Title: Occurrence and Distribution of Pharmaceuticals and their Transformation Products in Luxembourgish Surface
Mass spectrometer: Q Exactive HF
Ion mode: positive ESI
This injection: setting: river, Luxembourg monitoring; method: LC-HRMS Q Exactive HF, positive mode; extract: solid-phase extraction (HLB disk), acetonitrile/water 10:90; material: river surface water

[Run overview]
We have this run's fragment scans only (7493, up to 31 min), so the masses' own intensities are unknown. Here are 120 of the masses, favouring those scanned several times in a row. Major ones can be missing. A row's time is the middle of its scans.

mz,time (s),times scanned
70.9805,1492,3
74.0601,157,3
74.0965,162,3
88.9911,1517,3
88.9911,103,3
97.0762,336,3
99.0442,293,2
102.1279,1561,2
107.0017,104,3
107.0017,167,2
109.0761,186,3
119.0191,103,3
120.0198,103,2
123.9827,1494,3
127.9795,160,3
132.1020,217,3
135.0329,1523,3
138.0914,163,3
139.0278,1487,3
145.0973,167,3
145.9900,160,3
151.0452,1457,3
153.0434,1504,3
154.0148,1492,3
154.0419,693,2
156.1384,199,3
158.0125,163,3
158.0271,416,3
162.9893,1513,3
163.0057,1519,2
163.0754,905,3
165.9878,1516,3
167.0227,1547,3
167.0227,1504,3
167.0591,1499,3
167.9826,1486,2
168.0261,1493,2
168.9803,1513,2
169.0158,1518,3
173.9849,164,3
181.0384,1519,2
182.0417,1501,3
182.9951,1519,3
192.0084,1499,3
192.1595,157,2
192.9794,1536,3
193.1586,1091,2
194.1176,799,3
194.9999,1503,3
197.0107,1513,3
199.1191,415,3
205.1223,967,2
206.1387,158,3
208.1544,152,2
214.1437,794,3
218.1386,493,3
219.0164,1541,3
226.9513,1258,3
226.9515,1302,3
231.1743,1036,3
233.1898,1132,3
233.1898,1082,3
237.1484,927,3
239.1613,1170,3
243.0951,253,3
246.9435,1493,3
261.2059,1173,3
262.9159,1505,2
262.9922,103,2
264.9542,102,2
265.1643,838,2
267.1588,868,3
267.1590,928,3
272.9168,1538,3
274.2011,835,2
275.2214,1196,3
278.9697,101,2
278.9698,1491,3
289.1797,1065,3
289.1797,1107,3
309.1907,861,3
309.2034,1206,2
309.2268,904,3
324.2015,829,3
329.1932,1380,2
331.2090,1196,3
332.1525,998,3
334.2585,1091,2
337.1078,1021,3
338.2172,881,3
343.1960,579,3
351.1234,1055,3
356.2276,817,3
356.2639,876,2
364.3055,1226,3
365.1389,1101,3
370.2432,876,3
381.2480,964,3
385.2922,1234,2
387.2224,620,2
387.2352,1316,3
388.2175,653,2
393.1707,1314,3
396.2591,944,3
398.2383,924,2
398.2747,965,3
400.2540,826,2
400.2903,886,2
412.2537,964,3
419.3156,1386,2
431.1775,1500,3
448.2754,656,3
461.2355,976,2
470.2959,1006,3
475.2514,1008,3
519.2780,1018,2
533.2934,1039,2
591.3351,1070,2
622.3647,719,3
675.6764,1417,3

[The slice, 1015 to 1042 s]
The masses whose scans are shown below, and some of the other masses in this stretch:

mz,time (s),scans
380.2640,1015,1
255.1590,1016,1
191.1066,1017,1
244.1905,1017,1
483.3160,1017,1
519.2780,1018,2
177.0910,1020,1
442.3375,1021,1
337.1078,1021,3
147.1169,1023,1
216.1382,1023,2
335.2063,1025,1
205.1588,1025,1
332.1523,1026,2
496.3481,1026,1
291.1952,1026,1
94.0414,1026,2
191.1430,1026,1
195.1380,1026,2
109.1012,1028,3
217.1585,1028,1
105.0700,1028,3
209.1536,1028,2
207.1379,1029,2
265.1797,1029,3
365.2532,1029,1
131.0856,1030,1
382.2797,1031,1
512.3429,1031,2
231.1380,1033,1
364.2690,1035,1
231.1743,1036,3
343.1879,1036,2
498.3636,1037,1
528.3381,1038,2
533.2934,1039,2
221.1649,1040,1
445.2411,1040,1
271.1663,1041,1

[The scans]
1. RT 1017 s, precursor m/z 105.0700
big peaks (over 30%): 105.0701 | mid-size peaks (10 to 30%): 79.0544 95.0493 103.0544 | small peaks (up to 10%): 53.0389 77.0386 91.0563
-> The ion is C8H9+.

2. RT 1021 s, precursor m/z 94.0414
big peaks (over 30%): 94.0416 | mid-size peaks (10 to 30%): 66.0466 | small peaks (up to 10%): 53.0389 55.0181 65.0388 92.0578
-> Precursor loses CO to 66.0466. Fragments with one fitting formula: 65.0388 C5H5+, 53.0389 C4H5+.

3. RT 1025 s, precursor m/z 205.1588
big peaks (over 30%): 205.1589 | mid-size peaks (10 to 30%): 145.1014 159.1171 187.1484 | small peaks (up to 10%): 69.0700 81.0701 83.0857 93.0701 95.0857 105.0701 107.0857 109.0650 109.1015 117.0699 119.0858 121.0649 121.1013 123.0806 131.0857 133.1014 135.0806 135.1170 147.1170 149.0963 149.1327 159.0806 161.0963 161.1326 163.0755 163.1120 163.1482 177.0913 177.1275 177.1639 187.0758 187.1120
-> The ion is C14H21O+.
Annotated peaks:
  69.0700: C5H9+
  81.0701: C6H9+
  83.0857: C6H11+
  93.0701: C7H9+
  95.0857: C7H11+
  105.0701: C8H9+
  107.0857: C8H11+ loss of C6H10O
  109.0650: C7H9O+ loss of C7H12
  109.1015: C8H13+ loss of C6H8O
  117.0699: C9H9+ loss of C5H12O
  119.0858: C9H11+ loss of C5H10O
  121.0649: C8H9O+ loss of C6H12
  121.1013: C9H13+ loss of C5H8O
  123.0806: C8H11O+ loss of C6H10
  131.0857: C10H11+ loss of C4H10O
  133.1014: C10H13+ loss of C4H8O
  135.0806: C9H11O+ loss of C5H10
  135.1170: C10H15+ loss of C4H6O
  145.1014: C11H13+ loss of C3H8O
  147.1170: C11H15+ loss of C3H6O
  149.0963: C10H13O+ loss of C4H8
  149.1327: C11H17+ loss of C3H4O
  159.1171: C12H15+ loss of C2H6O
  161.0963: C11H13O+ loss of C3H8
  161.1326: C12H17+ loss of C2H4O
  163.1120: C11H15O+ loss of C3H6
  163.1482: C12H19+ loss of C2H2O
  177.1275: C12H17O+ loss of C2H4
  177.1639: C13H21+ loss of CO
  187.1484: C14H19+ loss of H2O
  205.1589: C14H21O+ (precursor)

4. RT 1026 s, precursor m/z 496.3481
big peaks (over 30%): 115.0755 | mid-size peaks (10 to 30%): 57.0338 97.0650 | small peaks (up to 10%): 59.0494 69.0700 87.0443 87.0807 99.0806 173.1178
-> Tentative composition C24H50NO9+.
Annotated peaks:
  57.0338: C3H5O+
  59.0494: C3H7O+
  69.0700: C5H9+
  97.0650: C6H9O+
  115.0755: C6H11O2+
Ranked candidates for C24H46O9 [M+NH4]+:
  CC(COCC1CO1)OCC(C)OCC(C)OCC(C)OCC(C)OCC(C)OCC1CO1: 0.34
  none of these: 0.66

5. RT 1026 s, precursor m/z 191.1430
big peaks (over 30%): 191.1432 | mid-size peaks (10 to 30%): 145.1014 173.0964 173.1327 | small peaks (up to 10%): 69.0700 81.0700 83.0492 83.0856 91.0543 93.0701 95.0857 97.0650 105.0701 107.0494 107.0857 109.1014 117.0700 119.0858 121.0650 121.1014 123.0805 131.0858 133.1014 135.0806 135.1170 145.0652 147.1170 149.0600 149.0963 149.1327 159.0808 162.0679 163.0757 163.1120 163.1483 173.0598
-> The ion is C13H19O+.
Annotated peaks:
  69.0700: C5H9+
  81.0700: C6H9+
  83.0492: C5H7O+
  83.0856: C6H11+
  91.0543: C7H7+
  93.0701: C7H9+ loss of C6H10O
  95.0857: C7H11+ loss of C6H8O
  97.0650: C6H9O+ loss of C7H10
  105.0701: C8H9+ loss of C5H10O
  107.0494: C7H7O+ loss of C6H12
  107.0857: C8H11+ loss of C5H8O
  109.1014: C8H13+ loss of C5H6O
  117.0700: C9H9+ loss of C4H10O
  119.0858: C9H11+ loss of C4H8O
  121.0650: C8H9O+ loss of C5H10
  121.1014: C9H13+ loss of C4H6O
  123.0805: C8H11O+ loss of C5H8
  131.0858: C10H11+ loss of C3H8O
  133.1014: C10H13+ loss of C3H6O
  135.0806: C9H11O+ loss of C4H8
  135.1170: C10H15+ loss of C3H4O
  145.1014: C11H13+ loss of C2H6O
  147.1170: C11H15+ loss of C2H4O
  149.0963: C10H13O+ loss of C3H6
  149.1327: C11H17+ loss of C2H2O
  163.1120: C11H15O+ loss of C2H4
  163.1483: C12H19+ loss of CO
  173.1327: C13H17+ loss of H2O
  191.1432: C13H19O+ (precursor)

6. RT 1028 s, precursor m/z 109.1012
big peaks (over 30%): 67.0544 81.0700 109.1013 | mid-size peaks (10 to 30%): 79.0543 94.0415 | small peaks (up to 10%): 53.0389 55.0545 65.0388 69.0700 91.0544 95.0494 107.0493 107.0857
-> The ion is C8H13+. Possibly formed in the source.
Annotated peaks:
  55.0545: C4H7+ loss of C4H6
  67.0544: C5H7+ loss of C3H6
  69.0700: C5H9+ loss of C3H4
  79.0543: C6H7+ loss of C2H6
  81.0700: C6H9+ loss of C2H4
  109.1013: C8H13+ (precursor)

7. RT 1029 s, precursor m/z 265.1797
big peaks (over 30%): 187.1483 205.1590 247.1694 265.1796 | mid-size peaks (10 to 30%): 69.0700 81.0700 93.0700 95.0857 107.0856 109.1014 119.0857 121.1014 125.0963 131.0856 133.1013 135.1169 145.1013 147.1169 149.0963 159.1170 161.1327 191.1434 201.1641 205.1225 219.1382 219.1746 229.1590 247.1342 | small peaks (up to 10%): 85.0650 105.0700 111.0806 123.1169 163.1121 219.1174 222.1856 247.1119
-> The ion is C16H25O3+.
Annotated peaks:
  69.0700: C5H9+
  81.0700: C6H9+
  85.0650: C5H9O+
  93.0700: C7H9+
  95.0857: C7H11+
  105.0700: C8H9+
  107.0856: C8H11+
  109.1014: C8H13+
  111.0806: C7H11O+
  119.0857: C9H11+
  121.1014: C9H13+
  123.1169: C9H15+
  125.0963: C8H13O+
  131.0856: C10H11+
  133.1013: C10H13+
  135.1169: C10H15+
  145.1013: C11H13+
  147.1169: C11H15+
  149.0963: C10H13O+
  159.1170: C12H15+
  161.1327: C12H17+
  163.1121: C11H15O+
  187.1483: C14H19+ loss of C2H6O3
  191.1434: C13H19O+ loss of C3H6O2
  201.1641: C15H21+ loss of CH2O2 + H2O
  205.1225: C13H17O2+ loss of C3H8O
  205.1590: C14H21O+ loss of C2H4O2
  219.1382: C14H19O2+ loss of C2H6O
  219.1746: C15H23O+ loss of CH2O2
  229.1590: C16H21O+ loss of 2 H2O
  247.1694: C16H23O2+ loss of H2O
  265.1796: C16H25O3+ (precursor)

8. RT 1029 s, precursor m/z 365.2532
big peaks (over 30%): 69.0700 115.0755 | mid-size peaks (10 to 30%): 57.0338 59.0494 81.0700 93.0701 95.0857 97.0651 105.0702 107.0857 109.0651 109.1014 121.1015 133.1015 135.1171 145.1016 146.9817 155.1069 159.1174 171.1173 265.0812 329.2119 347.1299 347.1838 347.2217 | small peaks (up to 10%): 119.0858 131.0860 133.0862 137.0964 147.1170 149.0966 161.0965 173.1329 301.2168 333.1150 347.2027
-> Fragments with one fitting formula: 173.1329 C13H17+, 159.1174 C12H15+, 155.1069 C9H15O2+, 149.0966 C10H13O+, 147.1170 C11H15+, 145.1016 C11H13+, 137.0964 C9H13O+, 135.1171 C10H15+, 133.1015 C10H13+, 133.0862 C6H13O3+, 131.0860 C10H11+, 121.1015 C9H13+, 119.0858 C9H11+, 115.0755 C6H11O2+, 109.1014 C8H13+, 109.0651 C7H9O+, 107.0857 C8H11+, 105.0702 C8H9+, 97.0651 C6H9O+, 95.0857 C7H11+, 93.0701 C7H9+, 81.0700 C6H9+, 69.0700 C5H9+, 59.0494 C3H7O+, 57.0338 C3H5O+. Tentative formulas, best first: C18H37O7+ 0.49.

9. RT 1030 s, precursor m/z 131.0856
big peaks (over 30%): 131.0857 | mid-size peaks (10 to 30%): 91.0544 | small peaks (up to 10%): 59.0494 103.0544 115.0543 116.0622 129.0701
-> The ion is C10H11+. Likely class: Benzene and substituted derivatives.
Annotated peaks:
  91.0544: C7H7+ loss of C3H4
  103.0544: C8H7+ loss of C2H4
  115.0543: C9H7+ loss of CH4
  116.0622: C9H8+•
  131.0857: C10H11+ (precursor)

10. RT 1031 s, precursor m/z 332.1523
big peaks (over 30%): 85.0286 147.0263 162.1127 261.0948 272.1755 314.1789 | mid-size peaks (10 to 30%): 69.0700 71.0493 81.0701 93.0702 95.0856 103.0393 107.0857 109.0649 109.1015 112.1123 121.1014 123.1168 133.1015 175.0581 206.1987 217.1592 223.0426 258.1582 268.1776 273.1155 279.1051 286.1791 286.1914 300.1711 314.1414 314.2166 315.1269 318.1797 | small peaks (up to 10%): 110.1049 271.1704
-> Tentative composition C15H26NO5S+.
Annotated peaks:
  69.0700: C5H9+
  71.0493: C4H7O+
  81.0701: C6H9+
  85.0286: C4H5O2+
  93.0702: C7H9+
  95.0856: C7H11+
  103.0393: C4H7O3+
  107.0857: C8H11+
  109.0649: C7H9O+
  109.1015: C8H13+
  112.1123: C7H14N+
  121.1014: C9H13+
  123.1168: C9H15+
  133.1015: C10H13+
  147.0263: C9H7S+
  162.1127: C7H16NO3+
  175.0581: C11H11S+
  261.0948: C15H17O2S+
  273.1155: C13H21O4S+ loss of C2H5NO
  279.1051: C15H19O3S+ loss of 2 H2O + NH3
  314.1414: C15H24NO4S+ loss of H2O
  315.1269: C15H23O5S+ loss of NH3

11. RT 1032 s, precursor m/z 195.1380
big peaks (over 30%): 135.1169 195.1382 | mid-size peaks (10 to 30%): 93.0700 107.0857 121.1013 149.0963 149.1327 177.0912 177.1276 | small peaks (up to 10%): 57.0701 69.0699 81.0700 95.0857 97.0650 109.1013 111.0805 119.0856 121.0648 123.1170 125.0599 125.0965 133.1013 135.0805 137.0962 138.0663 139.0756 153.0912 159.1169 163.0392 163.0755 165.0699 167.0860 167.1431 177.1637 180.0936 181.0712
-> The ion is C12H19O2+.
Annotated peaks:
  57.0701: C4H9+
  69.0699: C5H9+
  81.0700: C6H9+
  93.0700: C7H9+
  95.0857: C7H11+
  97.0650: C6H9O+ loss of C6H10O
  107.0857: C8H11+ loss of C4H8O2
  109.1013: C8H13+ loss of C4H6O2
  111.0805: C7H11O+ loss of C5H8O
  119.0856: C9H11+ loss of C3H8O2
  121.0648: C8H9O+ loss of C4H10O
  121.1013: C9H13+ loss of C3H6O2
  123.1170: C9H15+ loss of C3H4O2
  125.0599: C7H9O2+ loss of C5H10
  125.0965: C8H13O+ loss of C4H6O
  133.1013: C10H13+ loss of C2H6O2
  135.0805: C9H11O+ loss of C3H8O
  135.1169: C10H15+ loss of C2H4O2
  137.0962: C9H13O+ loss of C3H6O
  139.0756: C8H11O2+ loss of C4H8
  149.0963: C10H13O+ loss of C2H6O
  149.1327: C11H17+ loss of CH2O2
  153.0912: C9H13O2+ loss of C3H6
  159.1169: C12H15+ loss of 2 H2O
  167.1431: C11H19O+ loss of CO
  177.1276: C12H17O+ loss of H2O
  195.1382: C12H19O2+ (precursor)

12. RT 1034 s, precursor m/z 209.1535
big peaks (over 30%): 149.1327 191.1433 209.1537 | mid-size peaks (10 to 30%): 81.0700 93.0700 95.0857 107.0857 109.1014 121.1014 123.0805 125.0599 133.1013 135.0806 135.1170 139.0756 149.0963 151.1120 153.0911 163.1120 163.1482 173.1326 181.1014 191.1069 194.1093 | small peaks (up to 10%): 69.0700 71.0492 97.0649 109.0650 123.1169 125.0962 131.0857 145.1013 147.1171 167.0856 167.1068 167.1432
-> The ion is C13H21O2+.
Annotated peaks:
  69.0700: C5H9+
  71.0492: C4H7O+
  81.0700: C6H9+
  93.0700: C7H9+
  95.0857: C7H11+
  97.0649: C6H9O+
  107.0857: C8H11+
  109.0650: C7H9O+
  109.1014: C8H13+
  121.1014: C9H13+ loss of C4H8O2
  123.0805: C8H11O+ loss of C5H10O
  123.1169: C9H15+ loss of C4H6O2
  125.0599: C7H9O2+ loss of C6H12
  125.0962: C8H13O+ loss of C5H8O
  131.0857: C10H11+
  133.1013: C10H13+ loss of C3H8O2
  135.0806: C9H11O+ loss of C4H10O
  135.1170: C10H15+ loss of C3H6O2
  139.0756: C8H11O2+ loss of C5H10
  145.1013: C11H13+
  147.1171: C11H15+ loss of C2H6O2
  149.0963: C10H13O+ loss of C3H8O
  149.1327: C11H17+ loss of C2H4O2
  151.1120: C10H15O+ loss of C3H6O
  153.0911: C9H13O2+ loss of C4H8
  163.1120: C11H15O+ loss of C2H6O
  163.1482: C12H19+ loss of CH2O2
  167.1068: C10H15O2+ loss of C3H6
  167.1432: C11H19O+ loss of C2H2O
  173.1326: C13H17+ loss of 2 H2O
  191.1433: C13H19O+ loss of H2O
  209.1537: C13H21O2+ (precursor)

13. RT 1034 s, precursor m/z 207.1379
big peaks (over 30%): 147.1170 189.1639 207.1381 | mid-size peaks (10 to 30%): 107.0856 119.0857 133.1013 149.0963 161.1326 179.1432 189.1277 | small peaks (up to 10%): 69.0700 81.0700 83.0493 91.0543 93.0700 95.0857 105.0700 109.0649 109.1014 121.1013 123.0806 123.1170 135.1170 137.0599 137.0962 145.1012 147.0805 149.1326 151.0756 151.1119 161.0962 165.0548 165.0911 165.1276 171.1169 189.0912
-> The ion is C13H19O2+.
Annotated peaks:
  69.0700: C5H9+
  81.0700: C6H9+
  83.0493: C5H7O+
  91.0543: C7H7+
  93.0700: C7H9+
  95.0857: C7H11+
  105.0700: C8H9+
  107.0856: C8H11+
  109.0649: C7H9O+ loss of C6H10O
  109.1014: C8H13+ loss of C5H6O2
  119.0857: C9H11+ loss of C4H8O2
  121.1013: C9H13+ loss of C4H6O2
  123.0806: C8H11O+ loss of C5H8O
  123.1170: C9H15+ loss of C4H4O2
  133.1013: C10H13+ loss of C3H6O2
  135.1170: C10H15+ loss of C3H4O2
  137.0599: C8H9O2+ loss of C5H10
  137.0962: C9H13O+ loss of C4H6O
  145.1012: C11H13+ loss of C2H6O2
  147.0805: C10H11O+ loss of C3H8O
  147.1170: C11H15+ loss of C2H4O2
  149.0963: C10H13O+ loss of C3H6O
  149.1326: C11H17+ loss of C2H2O2
  151.0756: C9H11O2+ loss of C4H8
  151.1119: C10H15O+ loss of C3H4O
  161.0962: C11H13O+ loss of C2H6O
  161.1326: C12H17+ loss of CH2O2
  165.0911: C10H13O2+ loss of C3H6
  165.1276: C11H17O+ loss of C2H2O
  171.1169: C13H15+ loss of 2 H2O
  179.1432: C12H19O+ loss of CO
  189.1277: C13H17O+ loss of H2O
  207.1381: C13H19O2+ (precursor)

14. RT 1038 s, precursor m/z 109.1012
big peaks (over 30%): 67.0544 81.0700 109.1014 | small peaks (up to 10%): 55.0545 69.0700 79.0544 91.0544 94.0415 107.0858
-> The ion is C8H13+.
Annotated peaks:
  55.0545: C4H7+ loss of C4H6
  67.0544: C5H7+ loss of C3H6
  79.0544: C6H7+ loss of C2H6
  81.0700: C6H9+ loss of C2H4
  109.1014: C8H13+ (precursor)

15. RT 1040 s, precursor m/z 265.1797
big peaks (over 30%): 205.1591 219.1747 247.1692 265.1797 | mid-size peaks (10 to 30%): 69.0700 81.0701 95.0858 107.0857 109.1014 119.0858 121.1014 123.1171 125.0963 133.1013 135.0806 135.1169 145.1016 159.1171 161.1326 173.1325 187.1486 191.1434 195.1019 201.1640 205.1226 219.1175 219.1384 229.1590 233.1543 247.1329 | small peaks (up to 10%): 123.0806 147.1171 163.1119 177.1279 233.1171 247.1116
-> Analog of parthenolide (C=C1C(=O)OC2C1CCC(C)=CCCC1(C)OC21); mass difference +16.0313, +CH4. 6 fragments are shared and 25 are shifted. Ion C16H25O3+, neutral C16H24O3. The scaffold is a hypothesis.
Annotated peaks:
  69.0700: C5H9+
  81.0701: C6H9+
  95.0858: C7H11+
  107.0857: C8H11+
  109.1014: C8H13+
  119.0858: C9H11+
  121.1014: C9H13+
  123.0806: C8H11O+
  123.1171: C9H15+
  125.0963: C8H13O+
  133.1013: C10H13+
  135.1169: C10H15+
  145.1016: C11H13+
  147.1171: C11H15+
  159.1171: C12H15+
  161.1326: C12H17+
  163.1119: C11H15O+
  173.1325: C13H17+ loss of C3H8O3
  177.1279: C12H17O+ loss of C4H8O2
  187.1486: C14H19+ loss of C2H6O3
  191.1434: C13H19O+ loss of C3H6O2
  201.1640: C15H21+ loss of CH2O2 + H2O
  205.1226: C13H17O2+ loss of C3H8O
  205.1591: C14H21O+ loss of C2H4O2
  219.1384: C14H19O2+ loss of C2H6O
  219.1747: C15H23O+ loss of CH2O2
  229.1590: C16H21O+ loss of 2 H2O
  247.1692: C16H23O2+ loss of H2O
  265.1797: C16H25O3+ (precursor)

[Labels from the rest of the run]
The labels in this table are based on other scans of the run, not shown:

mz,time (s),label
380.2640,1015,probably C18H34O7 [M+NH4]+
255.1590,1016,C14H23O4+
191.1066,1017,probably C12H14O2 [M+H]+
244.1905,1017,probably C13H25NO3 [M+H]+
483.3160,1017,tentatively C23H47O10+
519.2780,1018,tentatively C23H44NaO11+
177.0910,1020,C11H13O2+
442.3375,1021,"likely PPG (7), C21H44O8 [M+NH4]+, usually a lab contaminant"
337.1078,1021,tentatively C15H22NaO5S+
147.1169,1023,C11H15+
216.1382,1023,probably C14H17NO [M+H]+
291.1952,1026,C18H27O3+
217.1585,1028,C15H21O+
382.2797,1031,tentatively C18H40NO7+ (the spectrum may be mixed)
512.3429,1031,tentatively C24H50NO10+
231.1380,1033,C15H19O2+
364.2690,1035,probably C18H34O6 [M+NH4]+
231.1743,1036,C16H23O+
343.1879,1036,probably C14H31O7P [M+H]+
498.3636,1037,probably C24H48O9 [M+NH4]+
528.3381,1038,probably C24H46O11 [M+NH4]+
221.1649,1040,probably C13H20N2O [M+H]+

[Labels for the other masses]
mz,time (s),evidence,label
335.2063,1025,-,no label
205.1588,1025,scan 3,C14H21O+
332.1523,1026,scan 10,tentatively C15H26NO5S+
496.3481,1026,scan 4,tentatively C24H50NO9+
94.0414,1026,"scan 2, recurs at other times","no label (perhaps background, or a peak's tail)"
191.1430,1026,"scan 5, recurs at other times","C13H19O+ (perhaps background, or a peak's tail)"
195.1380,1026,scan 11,C12H19O2+
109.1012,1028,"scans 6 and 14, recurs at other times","C8H13+ (perhaps background, or a peak's tail)"
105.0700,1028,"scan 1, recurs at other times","probably C8H9+ (perhaps background, or a peak's tail)"
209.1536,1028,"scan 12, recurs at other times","C13H21O2+ (perhaps background, or a peak's tail)"
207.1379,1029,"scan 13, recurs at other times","C13H19O2+ (perhaps background, or a peak's tail)"
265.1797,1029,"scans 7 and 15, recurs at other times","C16H25O3+ (perhaps background, or a peak's tail)"
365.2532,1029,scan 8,no label
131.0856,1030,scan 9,C10H11+
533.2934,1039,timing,probably [M+Na]+ of the molecule that gives 528.3381 (C24H46O11)
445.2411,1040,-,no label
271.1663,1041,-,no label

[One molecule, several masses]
- At 1038 s, 2 masses probably come from one molecule, C24H46O11: 528.3381 [M+NH4]+ and 533.2934 [M+Na]+.